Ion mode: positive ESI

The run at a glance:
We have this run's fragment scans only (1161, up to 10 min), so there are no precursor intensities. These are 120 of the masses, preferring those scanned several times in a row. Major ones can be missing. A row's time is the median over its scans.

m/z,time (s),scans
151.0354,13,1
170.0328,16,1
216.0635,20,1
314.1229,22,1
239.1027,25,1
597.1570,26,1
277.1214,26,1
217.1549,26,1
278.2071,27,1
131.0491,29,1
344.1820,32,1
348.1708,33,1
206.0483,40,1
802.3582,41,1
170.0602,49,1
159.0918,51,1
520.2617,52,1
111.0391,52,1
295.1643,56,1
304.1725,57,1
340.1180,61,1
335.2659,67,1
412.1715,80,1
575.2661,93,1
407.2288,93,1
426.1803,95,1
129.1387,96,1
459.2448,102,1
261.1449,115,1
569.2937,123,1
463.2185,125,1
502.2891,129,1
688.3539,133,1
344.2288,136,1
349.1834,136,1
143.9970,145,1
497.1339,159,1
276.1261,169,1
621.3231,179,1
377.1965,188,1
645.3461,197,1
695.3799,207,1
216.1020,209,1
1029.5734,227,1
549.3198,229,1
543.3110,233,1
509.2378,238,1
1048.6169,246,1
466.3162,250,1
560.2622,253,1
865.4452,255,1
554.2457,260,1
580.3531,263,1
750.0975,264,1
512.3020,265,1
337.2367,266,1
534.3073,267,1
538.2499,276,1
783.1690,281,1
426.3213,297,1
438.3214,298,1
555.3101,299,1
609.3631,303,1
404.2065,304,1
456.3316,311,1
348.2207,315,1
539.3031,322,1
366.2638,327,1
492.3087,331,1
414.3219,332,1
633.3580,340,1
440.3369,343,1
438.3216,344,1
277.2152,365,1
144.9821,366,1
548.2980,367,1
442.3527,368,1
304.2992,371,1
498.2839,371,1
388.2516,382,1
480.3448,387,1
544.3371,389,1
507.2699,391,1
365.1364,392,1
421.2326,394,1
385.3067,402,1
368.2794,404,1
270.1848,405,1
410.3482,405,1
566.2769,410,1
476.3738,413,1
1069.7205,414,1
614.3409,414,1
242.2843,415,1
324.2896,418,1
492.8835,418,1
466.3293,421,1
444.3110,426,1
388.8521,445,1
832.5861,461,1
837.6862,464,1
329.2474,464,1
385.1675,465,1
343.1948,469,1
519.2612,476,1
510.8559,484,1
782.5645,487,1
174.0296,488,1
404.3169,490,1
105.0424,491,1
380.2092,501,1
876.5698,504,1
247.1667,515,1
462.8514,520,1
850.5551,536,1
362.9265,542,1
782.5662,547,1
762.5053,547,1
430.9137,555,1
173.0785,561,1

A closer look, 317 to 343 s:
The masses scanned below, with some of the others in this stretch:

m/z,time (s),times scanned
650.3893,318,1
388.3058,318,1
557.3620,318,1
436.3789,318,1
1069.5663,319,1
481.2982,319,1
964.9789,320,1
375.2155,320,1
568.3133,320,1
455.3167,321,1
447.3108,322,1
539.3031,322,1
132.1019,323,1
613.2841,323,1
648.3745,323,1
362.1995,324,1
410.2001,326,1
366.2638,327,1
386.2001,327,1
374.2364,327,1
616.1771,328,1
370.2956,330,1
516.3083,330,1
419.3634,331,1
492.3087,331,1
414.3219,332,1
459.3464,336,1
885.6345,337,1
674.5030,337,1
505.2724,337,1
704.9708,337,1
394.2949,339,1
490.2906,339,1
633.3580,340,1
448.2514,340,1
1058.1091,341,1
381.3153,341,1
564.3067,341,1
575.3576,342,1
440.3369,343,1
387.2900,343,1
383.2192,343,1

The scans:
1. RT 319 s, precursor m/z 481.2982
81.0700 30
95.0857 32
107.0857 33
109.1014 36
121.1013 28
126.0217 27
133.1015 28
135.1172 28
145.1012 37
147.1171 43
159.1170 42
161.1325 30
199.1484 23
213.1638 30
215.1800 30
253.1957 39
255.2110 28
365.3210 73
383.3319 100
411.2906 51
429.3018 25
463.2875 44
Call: C27H45O5S+; most likely C27H48O7S as [M+H-2H2O]+. No structure assigned.
Ranked candidates for C27H48O7S [M+H-2H2O]+: 0.10 CC(CCCC(C)C1CCC2C3C(O)CC4CC(O)CCC4(C)C3CC(O)C12C)COS(=O)(=O)O (in silico); 0.90 something else
Peak formulas, by exact mass: 81.0700 C6H9+; 95.0857 C7H11+; 107.0857 C8H11+; 109.1014 C8H13+; 121.1013 C9H13+; 133.1015 C10H13+; 135.1172 C10H15+; 145.1012 C11H13+; 147.1171 C11H15+; 159.1170 C12H15+; 161.1325 C12H17+; 199.1484 C15H19+; 213.1638 C16H21+; 215.1800 C16H23+; 253.1957 C19H25+; 255.2110 C19H27+; 383.3319 C27H43O+ (loss of H2O4S); 411.2906 C27H39O3+; 463.2875 C27H43O4S+ (loss of H2O)

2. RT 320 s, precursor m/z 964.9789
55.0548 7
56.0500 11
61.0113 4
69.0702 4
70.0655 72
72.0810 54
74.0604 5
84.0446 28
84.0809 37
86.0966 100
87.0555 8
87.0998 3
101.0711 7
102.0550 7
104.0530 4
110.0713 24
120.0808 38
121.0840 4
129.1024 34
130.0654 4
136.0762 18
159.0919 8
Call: Fragments with one fitting formula: 159.0919 C10H11N2+, 136.0762 C8H10NO+, 129.1024 C6H13N2O+, 120.0808 C8H10N+, 110.0713 C5H8N3+, 102.0550 C4H8NO2+, 101.0711 C4H9N2O+, 87.0555 C3H7N2O+, 86.0966 C5H12N+, 84.0809 C5H10N+, 84.0446 C4H6NO+, 72.0810 C4H10N+, 70.0655 C4H8N+, 56.0500 C3H6N+, 55.0548 C4H7+.

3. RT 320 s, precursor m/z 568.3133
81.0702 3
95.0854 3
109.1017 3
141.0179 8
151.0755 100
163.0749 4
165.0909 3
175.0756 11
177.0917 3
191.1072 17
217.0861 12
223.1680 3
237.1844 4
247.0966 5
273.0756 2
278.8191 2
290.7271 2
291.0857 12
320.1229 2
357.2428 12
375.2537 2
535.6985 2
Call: C29H46NO10+; most likely C29H42O10 as [M+NH4]+. No structure assigned.
Peak formulas, by exact mass: 141.0179 C6H5O4+; 151.0755 C9H11O2+; 175.0756 C11H11O2+; 191.1072 C12H15O2+; 217.0861 C13H13O3+; 247.0966 C14H15O4+; 291.0857 C15H15O6+; 357.2428 C23H33O3+

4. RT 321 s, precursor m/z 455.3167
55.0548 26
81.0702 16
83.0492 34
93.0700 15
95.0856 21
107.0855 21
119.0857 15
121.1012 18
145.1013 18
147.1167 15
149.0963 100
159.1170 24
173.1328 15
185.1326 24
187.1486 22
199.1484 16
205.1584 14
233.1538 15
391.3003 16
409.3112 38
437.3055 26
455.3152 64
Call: The ion is C29H43O4+.
Peak formulas, by exact mass: 55.0548 C4H7+; 81.0702 C6H9+; 83.0492 C5H7O+; 93.0700 C7H9+; 95.0856 C7H11+; 107.0855 C8H11+; 119.0857 C9H11+; 121.1012 C9H13+; 145.1013 C11H13+; 147.1167 C11H15+; 149.0963 C10H13O+; 159.1170 C12H15+; 173.1328 C13H17+; 185.1326 C14H17+; 187.1486 C14H19+; 199.1484 C15H19+; 205.1584 C14H21O+; 233.1538 C15H21O2+; 391.3003 C28H39O+ (loss of CH2O2 + H2O); 409.3112 C28H41O2+ (loss of CH2O2); 437.3055 C29H41O3+ (loss of H2O); 455.3152 C29H43O4+ (precursor)

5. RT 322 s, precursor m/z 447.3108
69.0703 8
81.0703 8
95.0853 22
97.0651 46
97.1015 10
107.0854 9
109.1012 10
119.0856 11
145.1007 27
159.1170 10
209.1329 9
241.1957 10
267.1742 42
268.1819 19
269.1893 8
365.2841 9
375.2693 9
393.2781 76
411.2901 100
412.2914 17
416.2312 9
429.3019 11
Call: The ion is C27H43O5+. Class: Steroids and steroid derivatives.
Peak formulas, by exact mass: 69.0703 C5H9+; 81.0703 C6H9+; 95.0853 C7H11+; 97.0651 C6H9O+; 97.1015 C7H13+; 107.0854 C8H11+; 109.1012 C8H13+; 119.0856 C9H11+; 145.1007 C11H13+; 159.1170 C12H15+; 209.1329 C16H17+; 241.1957 C18H25+; 268.1819 C19H24O+•; 269.1893 C19H25O+; 365.2841 C26H37O+; 375.2693 C27H35O+; 393.2781 C27H37O2+ (loss of 3 H2O); 411.2901 C27H39O3+ (loss of 2 H2O); 429.3019 C27H41O4+ (loss of H2O)

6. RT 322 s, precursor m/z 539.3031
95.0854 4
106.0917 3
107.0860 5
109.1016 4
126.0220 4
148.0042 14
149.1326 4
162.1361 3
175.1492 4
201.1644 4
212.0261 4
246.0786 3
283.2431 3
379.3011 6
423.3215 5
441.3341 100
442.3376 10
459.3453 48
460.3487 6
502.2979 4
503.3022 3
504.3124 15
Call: C27H48NaO7S+; most likely C27H48O7S as [M+Na]+. No structure assigned.
Peak formulas, by exact mass: 107.0860 C8H11+; 149.1326 C11H17+; 201.1644 C15H21+; 379.3011 C22H44NaOS+; 441.3341 C27H46NaO3+ (loss of H2O4S); 459.3453 C27H48NaO4+ (loss of SO3)

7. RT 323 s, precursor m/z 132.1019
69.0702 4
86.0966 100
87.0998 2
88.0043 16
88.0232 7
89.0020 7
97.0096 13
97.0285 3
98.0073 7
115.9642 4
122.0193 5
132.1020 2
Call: C6H14NO2+; most likely C6H13NO2 as [M+H]+. No structure assigned.
Ranked candidates for C6H13NO2 [M+H]+: 0.13 Leucine, CC(C)CC(N)C(=O)O; 0.06 Isoleucine, CCC(C)C(N)C(=O)O; 0.04 Norleucine, CCCCC(N)C(=O)O; 0.77 something else
Peak formulas, by exact mass: 86.0966 C5H12N+ (loss of CH2O2); 132.1020 C6H14NO2+ (precursor)

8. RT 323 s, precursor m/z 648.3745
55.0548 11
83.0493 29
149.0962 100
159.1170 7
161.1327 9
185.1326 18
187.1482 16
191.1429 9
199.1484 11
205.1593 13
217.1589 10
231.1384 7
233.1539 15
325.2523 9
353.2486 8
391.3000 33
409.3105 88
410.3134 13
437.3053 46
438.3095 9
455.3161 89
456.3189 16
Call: C35H54NO10+; most likely C35H50O10 as [M+NH4]+. No structure assigned.
Peak formulas, by exact mass: 55.0548 C4H7+; 83.0493 C5H7O+; 149.0962 C10H13O+; 159.1170 C12H15+; 161.1327 C12H17+; 185.1326 C14H17+; 187.1482 C14H19+; 191.1429 C13H19O+; 199.1484 C15H19+; 205.1593 C14H21O+; 217.1589 C15H21O+; 231.1384 C15H19O2+; 233.1539 C15H21O2+; 325.2523 C23H33O+; 353.2486 C24H33O2+; 391.3000 C28H39O+; 409.3105 C28H41O2+; 437.3053 C29H41O3+; 455.3161 C29H43O4+

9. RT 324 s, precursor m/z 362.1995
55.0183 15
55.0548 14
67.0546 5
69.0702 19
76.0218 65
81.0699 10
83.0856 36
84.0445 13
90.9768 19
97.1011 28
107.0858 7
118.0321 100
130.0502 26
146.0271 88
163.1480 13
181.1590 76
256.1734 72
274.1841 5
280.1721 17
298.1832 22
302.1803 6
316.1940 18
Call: C17H32NO5S+; most likely C17H31NO5S as [M+H]+. No structure assigned. Class: Carboxylic acids and derivatives.
Ranked candidates for C17H31NO5S [M+H]+: 0.11 CCCCCCCCCC(CC(=O)O)SCC(NC(C)=O)C(=O)O (in silico); 0.07 CCCCCCCCCC(O)CC(=O)SCC(NC(C)=O)C(=O)O (in silico); 0.82 something else
Peak formulas, by exact mass: 55.0183 C3H3O+; 55.0548 C4H7+; 67.0546 C5H7+; 69.0702 C5H9+; 76.0218 C2H6NS+; 81.0699 C6H9+; 83.0856 C6H11+; 84.0445 C4H6NO+; 97.1011 C7H13+; 107.0858 C8H11+; 118.0321 C4H8NOS+; 130.0502 C5H8NO3+; 146.0271 C5H8NO2S+; 163.1480 C12H19+; 181.1590 C12H21O+; 256.1734 C14H26NOS+; 274.1841 C14H28NO2S+ (loss of C3H4O3); 280.1721 C16H26NOS+; 298.1832 C16H28NO2S+ (loss of CH2O2 + H2O); 316.1940 C16H30NO3S+ (loss of CH2O2)

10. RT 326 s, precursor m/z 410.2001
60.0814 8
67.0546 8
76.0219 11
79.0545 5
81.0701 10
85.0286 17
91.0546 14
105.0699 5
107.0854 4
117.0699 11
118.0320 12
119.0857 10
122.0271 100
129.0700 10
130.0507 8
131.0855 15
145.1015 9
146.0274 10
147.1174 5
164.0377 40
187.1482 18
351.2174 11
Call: C21H32NO5S+; most likely C21H31NO5S as [M+H]+. No structure assigned.
Ranked candidates for C21H31NO5S [M+H]+: 0.20 CCCCCC=CC=CC=CC=CC(CC(=O)O)SCC(NC(C)=O)C(=O)O (in silico); 0.80 something else
Peak formulas, by exact mass: 60.0814 C3H10N+; 67.0546 C5H7+; 76.0219 C2H6NS+; 79.0545 C6H7+; 81.0701 C6H9+; 85.0286 C4H5O2+; 91.0546 C7H7+; 105.0699 C8H9+; 107.0854 C8H11+; 117.0699 C9H9+; 118.0320 C4H8NOS+; 119.0857 C9H11+; 122.0271 C3H8NO2S+; 129.0700 C10H9+; 130.0507 C5H8NO3+; 131.0855 C10H11+; 145.1015 C11H13+; 146.0274 C5H8NO2S+; 147.1174 C11H15+; 164.0377 C5H10NO3S+; 187.1482 C14H19+; 351.2174 C20H31O5+ (loss of CHNS)

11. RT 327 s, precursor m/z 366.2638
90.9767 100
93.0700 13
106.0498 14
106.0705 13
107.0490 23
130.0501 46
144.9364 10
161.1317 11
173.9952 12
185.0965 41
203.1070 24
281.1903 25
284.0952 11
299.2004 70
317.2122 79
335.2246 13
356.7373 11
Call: Tentative composition C21H36NO4+.
Peak formulas, by exact mass: 93.0700 C7H9+; 107.0490 C7H7O+; 161.1317 C12H17+; 185.0965 C13H13O+; 281.1903 C20H25O+; 299.2004 C20H27O2+; 317.2122 C20H29O3+

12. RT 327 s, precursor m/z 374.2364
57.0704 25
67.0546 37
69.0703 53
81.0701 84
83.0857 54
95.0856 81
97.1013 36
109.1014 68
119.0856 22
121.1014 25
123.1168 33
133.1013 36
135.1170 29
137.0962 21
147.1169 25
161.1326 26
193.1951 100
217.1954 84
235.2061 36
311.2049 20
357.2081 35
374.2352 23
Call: C19H36NO4S+; most likely C19H35NO4S as [M+H]+. No structure assigned.
Ranked candidates for C19H35NO4S [M+H]+: 0.10 CCCCCCC=CCCCCCC(CC(=O)O)SCC(N)C(=O)O (in silico); 0.90 something else
Peak formulas, by exact mass: 57.0704 C4H9+; 67.0546 C5H7+; 69.0703 C5H9+; 81.0701 C6H9+; 83.0857 C6H11+; 95.0856 C7H11+; 97.1013 C7H13+; 109.1014 C8H13+; 119.0856 C9H11+; 121.1014 C9H13+; 123.1168 C9H15+; 133.1013 C10H13+; 135.1170 C10H15+; 137.0962 C9H13O+; 147.1169 C11H15+; 161.1326 C12H17+; 193.1951 C14H25+; 217.1954 C16H25+; 235.2061 C16H27O+; 311.2049 C18H31O2S+ (loss of CH5NO2); 374.2352 C19H36NO4S+ (precursor)

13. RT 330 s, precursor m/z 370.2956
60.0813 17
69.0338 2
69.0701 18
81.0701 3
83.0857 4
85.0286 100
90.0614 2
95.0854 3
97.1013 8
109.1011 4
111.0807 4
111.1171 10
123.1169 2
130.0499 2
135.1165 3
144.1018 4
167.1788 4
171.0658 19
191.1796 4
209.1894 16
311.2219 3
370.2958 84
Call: Lipid: CAR 14:1 (C21H39NO4, [M+H]+). Double-bond position and branching are not determined.
Peak formulas, by exact mass: 60.0813 C3H10N+; 69.0701 C5H9+; 83.0857 C6H11+; 85.0286 C4H5O2+; 97.1013 C7H13+; 111.1171 C8H15+; 144.1018 C7H14NO2+; 171.0658 C8H11O4+; 209.1894 C14H25O+; 370.2958 C21H40NO4+ (precursor)

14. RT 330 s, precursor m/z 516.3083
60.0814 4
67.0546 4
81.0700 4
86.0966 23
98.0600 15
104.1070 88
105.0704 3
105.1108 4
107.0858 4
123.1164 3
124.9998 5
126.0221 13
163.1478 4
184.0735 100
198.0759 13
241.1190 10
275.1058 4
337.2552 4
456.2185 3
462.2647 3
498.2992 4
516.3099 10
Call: Level 3: LPC 18:4 | C26H46NO7P | [M+H]+. The chain is known only by its carbons and double bonds.
Peak formulas, by exact mass: 86.0966 C5H12N+; 98.0600 C5H8NO+; 104.1070 C5H14NO+; 124.9998 C2H6O4P+; 184.0735 C5H15NO4P+; 198.0759 C9H12NO4+; 275.1058 C19H15O2+; 498.2992 C26H45NO6P+ (loss of H2O); 516.3099 C26H47NO7P+ (precursor)

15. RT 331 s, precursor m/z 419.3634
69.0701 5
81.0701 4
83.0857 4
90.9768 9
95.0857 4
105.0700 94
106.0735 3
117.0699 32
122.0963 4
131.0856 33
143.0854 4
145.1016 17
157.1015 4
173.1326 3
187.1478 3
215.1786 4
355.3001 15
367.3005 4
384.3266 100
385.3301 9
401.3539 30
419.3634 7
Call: C26H47N2O2+; most likely C26H46N2O2 as [M+H]+. No structure assigned.
Peak formulas, by exact mass: 69.0701 C5H9+; 81.0701 C6H9+; 105.0700 C8H9+; 117.0699 C9H9+; 131.0856 C10H11+; 145.1016 C11H13+; 157.1015 C12H13+; 215.1786 C16H23+; 355.3001 C25H39O+; 384.3266 C26H42NO+ (loss of H2O + NH3); 401.3539 C26H45N2O+ (loss of H2O); 419.3634 C26H47N2O2+ (precursor)

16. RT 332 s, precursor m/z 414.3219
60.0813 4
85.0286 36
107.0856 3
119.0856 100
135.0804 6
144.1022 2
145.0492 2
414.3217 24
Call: The ion is C23H44NO5+.
Peak formulas, by exact mass: 60.0813 C3H10N+; 85.0286 C4H5O2+; 119.0856 C9H11+; 135.0804 C9H11O+; 414.3217 C23H44NO5+ (precursor)

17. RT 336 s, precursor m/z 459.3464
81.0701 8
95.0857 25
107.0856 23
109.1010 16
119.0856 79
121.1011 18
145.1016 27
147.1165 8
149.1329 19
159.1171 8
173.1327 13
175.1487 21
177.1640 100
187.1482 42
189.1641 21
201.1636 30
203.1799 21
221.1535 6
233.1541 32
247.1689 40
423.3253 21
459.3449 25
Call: C29H47O4+; most likely C29H46O4 as [M+H]+. No structure assigned.
Peak formulas, by exact mass: 81.0701 C6H9+; 95.0857 C7H11+; 107.0856 C8H11+; 109.1010 C8H13+; 119.0856 C9H11+; 121.1011 C9H13+; 145.1016 C11H13+; 147.1165 C11H15+; 149.1329 C11H17+; 159.1171 C12H15+; 173.1327 C13H17+; 175.1487 C13H19+; 177.1640 C13H21+; 187.1482 C14H19+; 189.1641 C14H21+; 201.1636 C15H21+; 203.1799 C15H23+; 221.1535 C14H21O2+; 233.1541 C15H21O2+; 247.1689 C16H23O2+; 423.3253 C29H43O2+ (loss of 2 H2O); 459.3449 C29H47O4+ (precursor)

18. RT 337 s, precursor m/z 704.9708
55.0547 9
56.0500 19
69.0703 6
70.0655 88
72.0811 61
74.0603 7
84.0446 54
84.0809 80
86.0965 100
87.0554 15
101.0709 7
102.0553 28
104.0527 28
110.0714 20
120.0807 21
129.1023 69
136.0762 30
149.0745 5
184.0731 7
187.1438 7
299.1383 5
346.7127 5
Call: Fragments with one fitting formula: 136.0762 C8H10NO+, 129.1023 C6H13N2O+, 120.0807 C8H10N+, 110.0714 C5H8N3+, 102.0553 C4H8NO2+, 101.0709 C4H9N2O+, 87.0554 C3H7N2O+, 86.0965 C5H12N+, 84.0809 C5H10N+, 84.0446 C4H6NO+, 74.0603 C3H8NO+, 72.0811 C4H10N+, 70.0655 C4H8N+, 69.0703 C5H9+, 56.0500 C3H6N+, 55.0547 C4H7+.

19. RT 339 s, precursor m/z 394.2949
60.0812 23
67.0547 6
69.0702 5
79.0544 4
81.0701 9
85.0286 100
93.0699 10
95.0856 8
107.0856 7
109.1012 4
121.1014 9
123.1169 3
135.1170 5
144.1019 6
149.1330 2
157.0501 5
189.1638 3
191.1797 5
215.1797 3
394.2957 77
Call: The ion is C23H40NO4+.
Peak formulas, by exact mass: 60.0812 C3H10N+; 67.0547 C5H7+; 69.0702 C5H9+; 81.0701 C6H9+; 85.0286 C4H5O2+; 93.0699 C7H9+; 95.0856 C7H11+; 107.0856 C8H11+; 109.1012 C8H13+; 121.1014 C9H13+; 135.1170 C10H15+; 144.1019 C7H14NO2+; 157.0501 C7H9O4+; 191.1797 C14H23+; 394.2957 C23H40NO4+ (precursor)

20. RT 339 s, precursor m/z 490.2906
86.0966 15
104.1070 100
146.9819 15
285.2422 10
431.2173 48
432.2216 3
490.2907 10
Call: [M+Na]+ of LPC 14:0, C22H46NO7P; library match, given at the level the spectrum supports. Branching and the place of the chain on the backbone are not determined.
Peak formulas, by exact mass: 86.0966 C5H12N+; 104.1070 C5H14NO+; 146.9819 C2H5NaO4P+; 285.2422 C17H33O3+; 431.2173 C19H37NaO7P+ (loss of C3H9N); 490.2907 C22H46NNaO7P+ (precursor)

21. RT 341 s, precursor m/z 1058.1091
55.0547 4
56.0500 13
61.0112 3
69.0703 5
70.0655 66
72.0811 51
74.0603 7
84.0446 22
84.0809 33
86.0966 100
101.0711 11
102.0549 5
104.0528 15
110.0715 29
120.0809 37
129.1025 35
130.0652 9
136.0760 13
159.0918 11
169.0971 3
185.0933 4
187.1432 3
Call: Fragments with one fitting formula: 159.0918 C10H11N2+, 136.0760 C8H10NO+, 130.0652 C9H8N+, 129.1025 C6H13N2O+, 120.0809 C8H10N+, 110.0715 C5H8N3+, 102.0549 C4H8NO2+, 101.0711 C4H9N2O+, 86.0966 C5H12N+, 84.0809 C5H10N+, 84.0446 C4H6NO+, 74.0603 C3H8NO+, 72.0811 C4H10N+, 70.0655 C4H8N+, 69.0703 C5H9+, 56.0500 C3H6N+.

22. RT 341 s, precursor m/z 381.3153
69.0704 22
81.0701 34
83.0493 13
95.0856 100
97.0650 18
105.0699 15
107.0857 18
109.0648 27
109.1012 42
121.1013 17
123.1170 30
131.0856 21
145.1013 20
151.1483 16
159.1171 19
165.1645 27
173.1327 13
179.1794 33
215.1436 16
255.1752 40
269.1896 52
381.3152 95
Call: Tentative composition C27H41O+.
Peak formulas, by exact mass: 69.0704 C5H9+; 81.0701 C6H9+; 83.0493 C5H7O+; 95.0856 C7H11+; 97.0650 C6H9O+; 105.0699 C8H9+; 107.0857 C8H11+; 109.0648 C7H9O+; 109.1012 C8H13+; 121.1013 C9H13+; 123.1170 C9H15+; 131.0856 C10H11+; 145.1013 C11H13+; 151.1483 C11H19+; 159.1171 C12H15+; 165.1645 C12H21+; 173.1327 C13H17+; 179.1794 C13H23+; 215.1436 C15H19O+; 255.1752 C18H23O+; 269.1896 C19H25O+; 381.3152 C27H41O+ (precursor)

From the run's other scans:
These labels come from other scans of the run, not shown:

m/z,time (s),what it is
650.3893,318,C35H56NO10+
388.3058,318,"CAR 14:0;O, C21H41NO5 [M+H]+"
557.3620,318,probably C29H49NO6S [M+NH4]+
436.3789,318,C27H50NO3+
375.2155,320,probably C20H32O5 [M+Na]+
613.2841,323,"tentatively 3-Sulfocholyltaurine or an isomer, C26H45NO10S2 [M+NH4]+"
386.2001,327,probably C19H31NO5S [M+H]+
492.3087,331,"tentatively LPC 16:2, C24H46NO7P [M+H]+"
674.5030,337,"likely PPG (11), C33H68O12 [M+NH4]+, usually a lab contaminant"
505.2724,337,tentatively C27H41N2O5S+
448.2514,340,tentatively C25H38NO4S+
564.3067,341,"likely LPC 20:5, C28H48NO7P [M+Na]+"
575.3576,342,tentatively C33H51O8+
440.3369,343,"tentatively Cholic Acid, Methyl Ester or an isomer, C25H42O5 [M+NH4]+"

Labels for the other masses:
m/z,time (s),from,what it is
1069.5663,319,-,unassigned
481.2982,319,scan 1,probably C27H48O7S [M+H-2H2O]+
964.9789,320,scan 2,unassigned
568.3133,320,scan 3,probably C29H42O10 [M+NH4]+
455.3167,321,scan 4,C29H43O4+
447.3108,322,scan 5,C27H43O5+
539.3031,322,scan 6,probably C27H48O7S [M+Na]+
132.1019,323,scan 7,probably C6H13NO2 [M+H]+
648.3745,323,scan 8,probably C35H50O10 [M+NH4]+
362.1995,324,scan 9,probably C17H31NO5S [M+H]+
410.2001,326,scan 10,probably C21H31NO5S [M+H]+
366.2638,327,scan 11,tentatively C21H36NO4+
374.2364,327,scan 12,probably C19H35NO4S [M+H]+
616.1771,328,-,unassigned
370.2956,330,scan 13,"CAR 14:1, C21H39NO4 [M+H]+"
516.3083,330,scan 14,"LPC 18:4, C26H46NO7P [M+H]+"
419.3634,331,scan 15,probably C26H46N2O2 [M+H]+
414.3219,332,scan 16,C23H44NO5+
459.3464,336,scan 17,probably C29H46O4 [M+H]+
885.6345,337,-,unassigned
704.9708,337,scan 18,unassigned
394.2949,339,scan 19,C23H40NO4+
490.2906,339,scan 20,"putatively LPC 14:0, C22H46NO7P [M+Na]+"
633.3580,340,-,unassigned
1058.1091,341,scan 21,unassigned
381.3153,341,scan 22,tentatively C27H41O+
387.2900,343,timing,"probably [M+H-2H2O]+ of the molecule that gives 440.3369 (tentatively Cholic Acid, Methyl Ester or an isomer)"
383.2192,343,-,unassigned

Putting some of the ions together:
- At 343 s, 2 masses probably come from one molecule, tentatively Cholic Acid, Methyl Ester or an isomer (C25H42O5): 440.3369 [M+NH4]+ and 387.2900 [M+H-2H2O]+.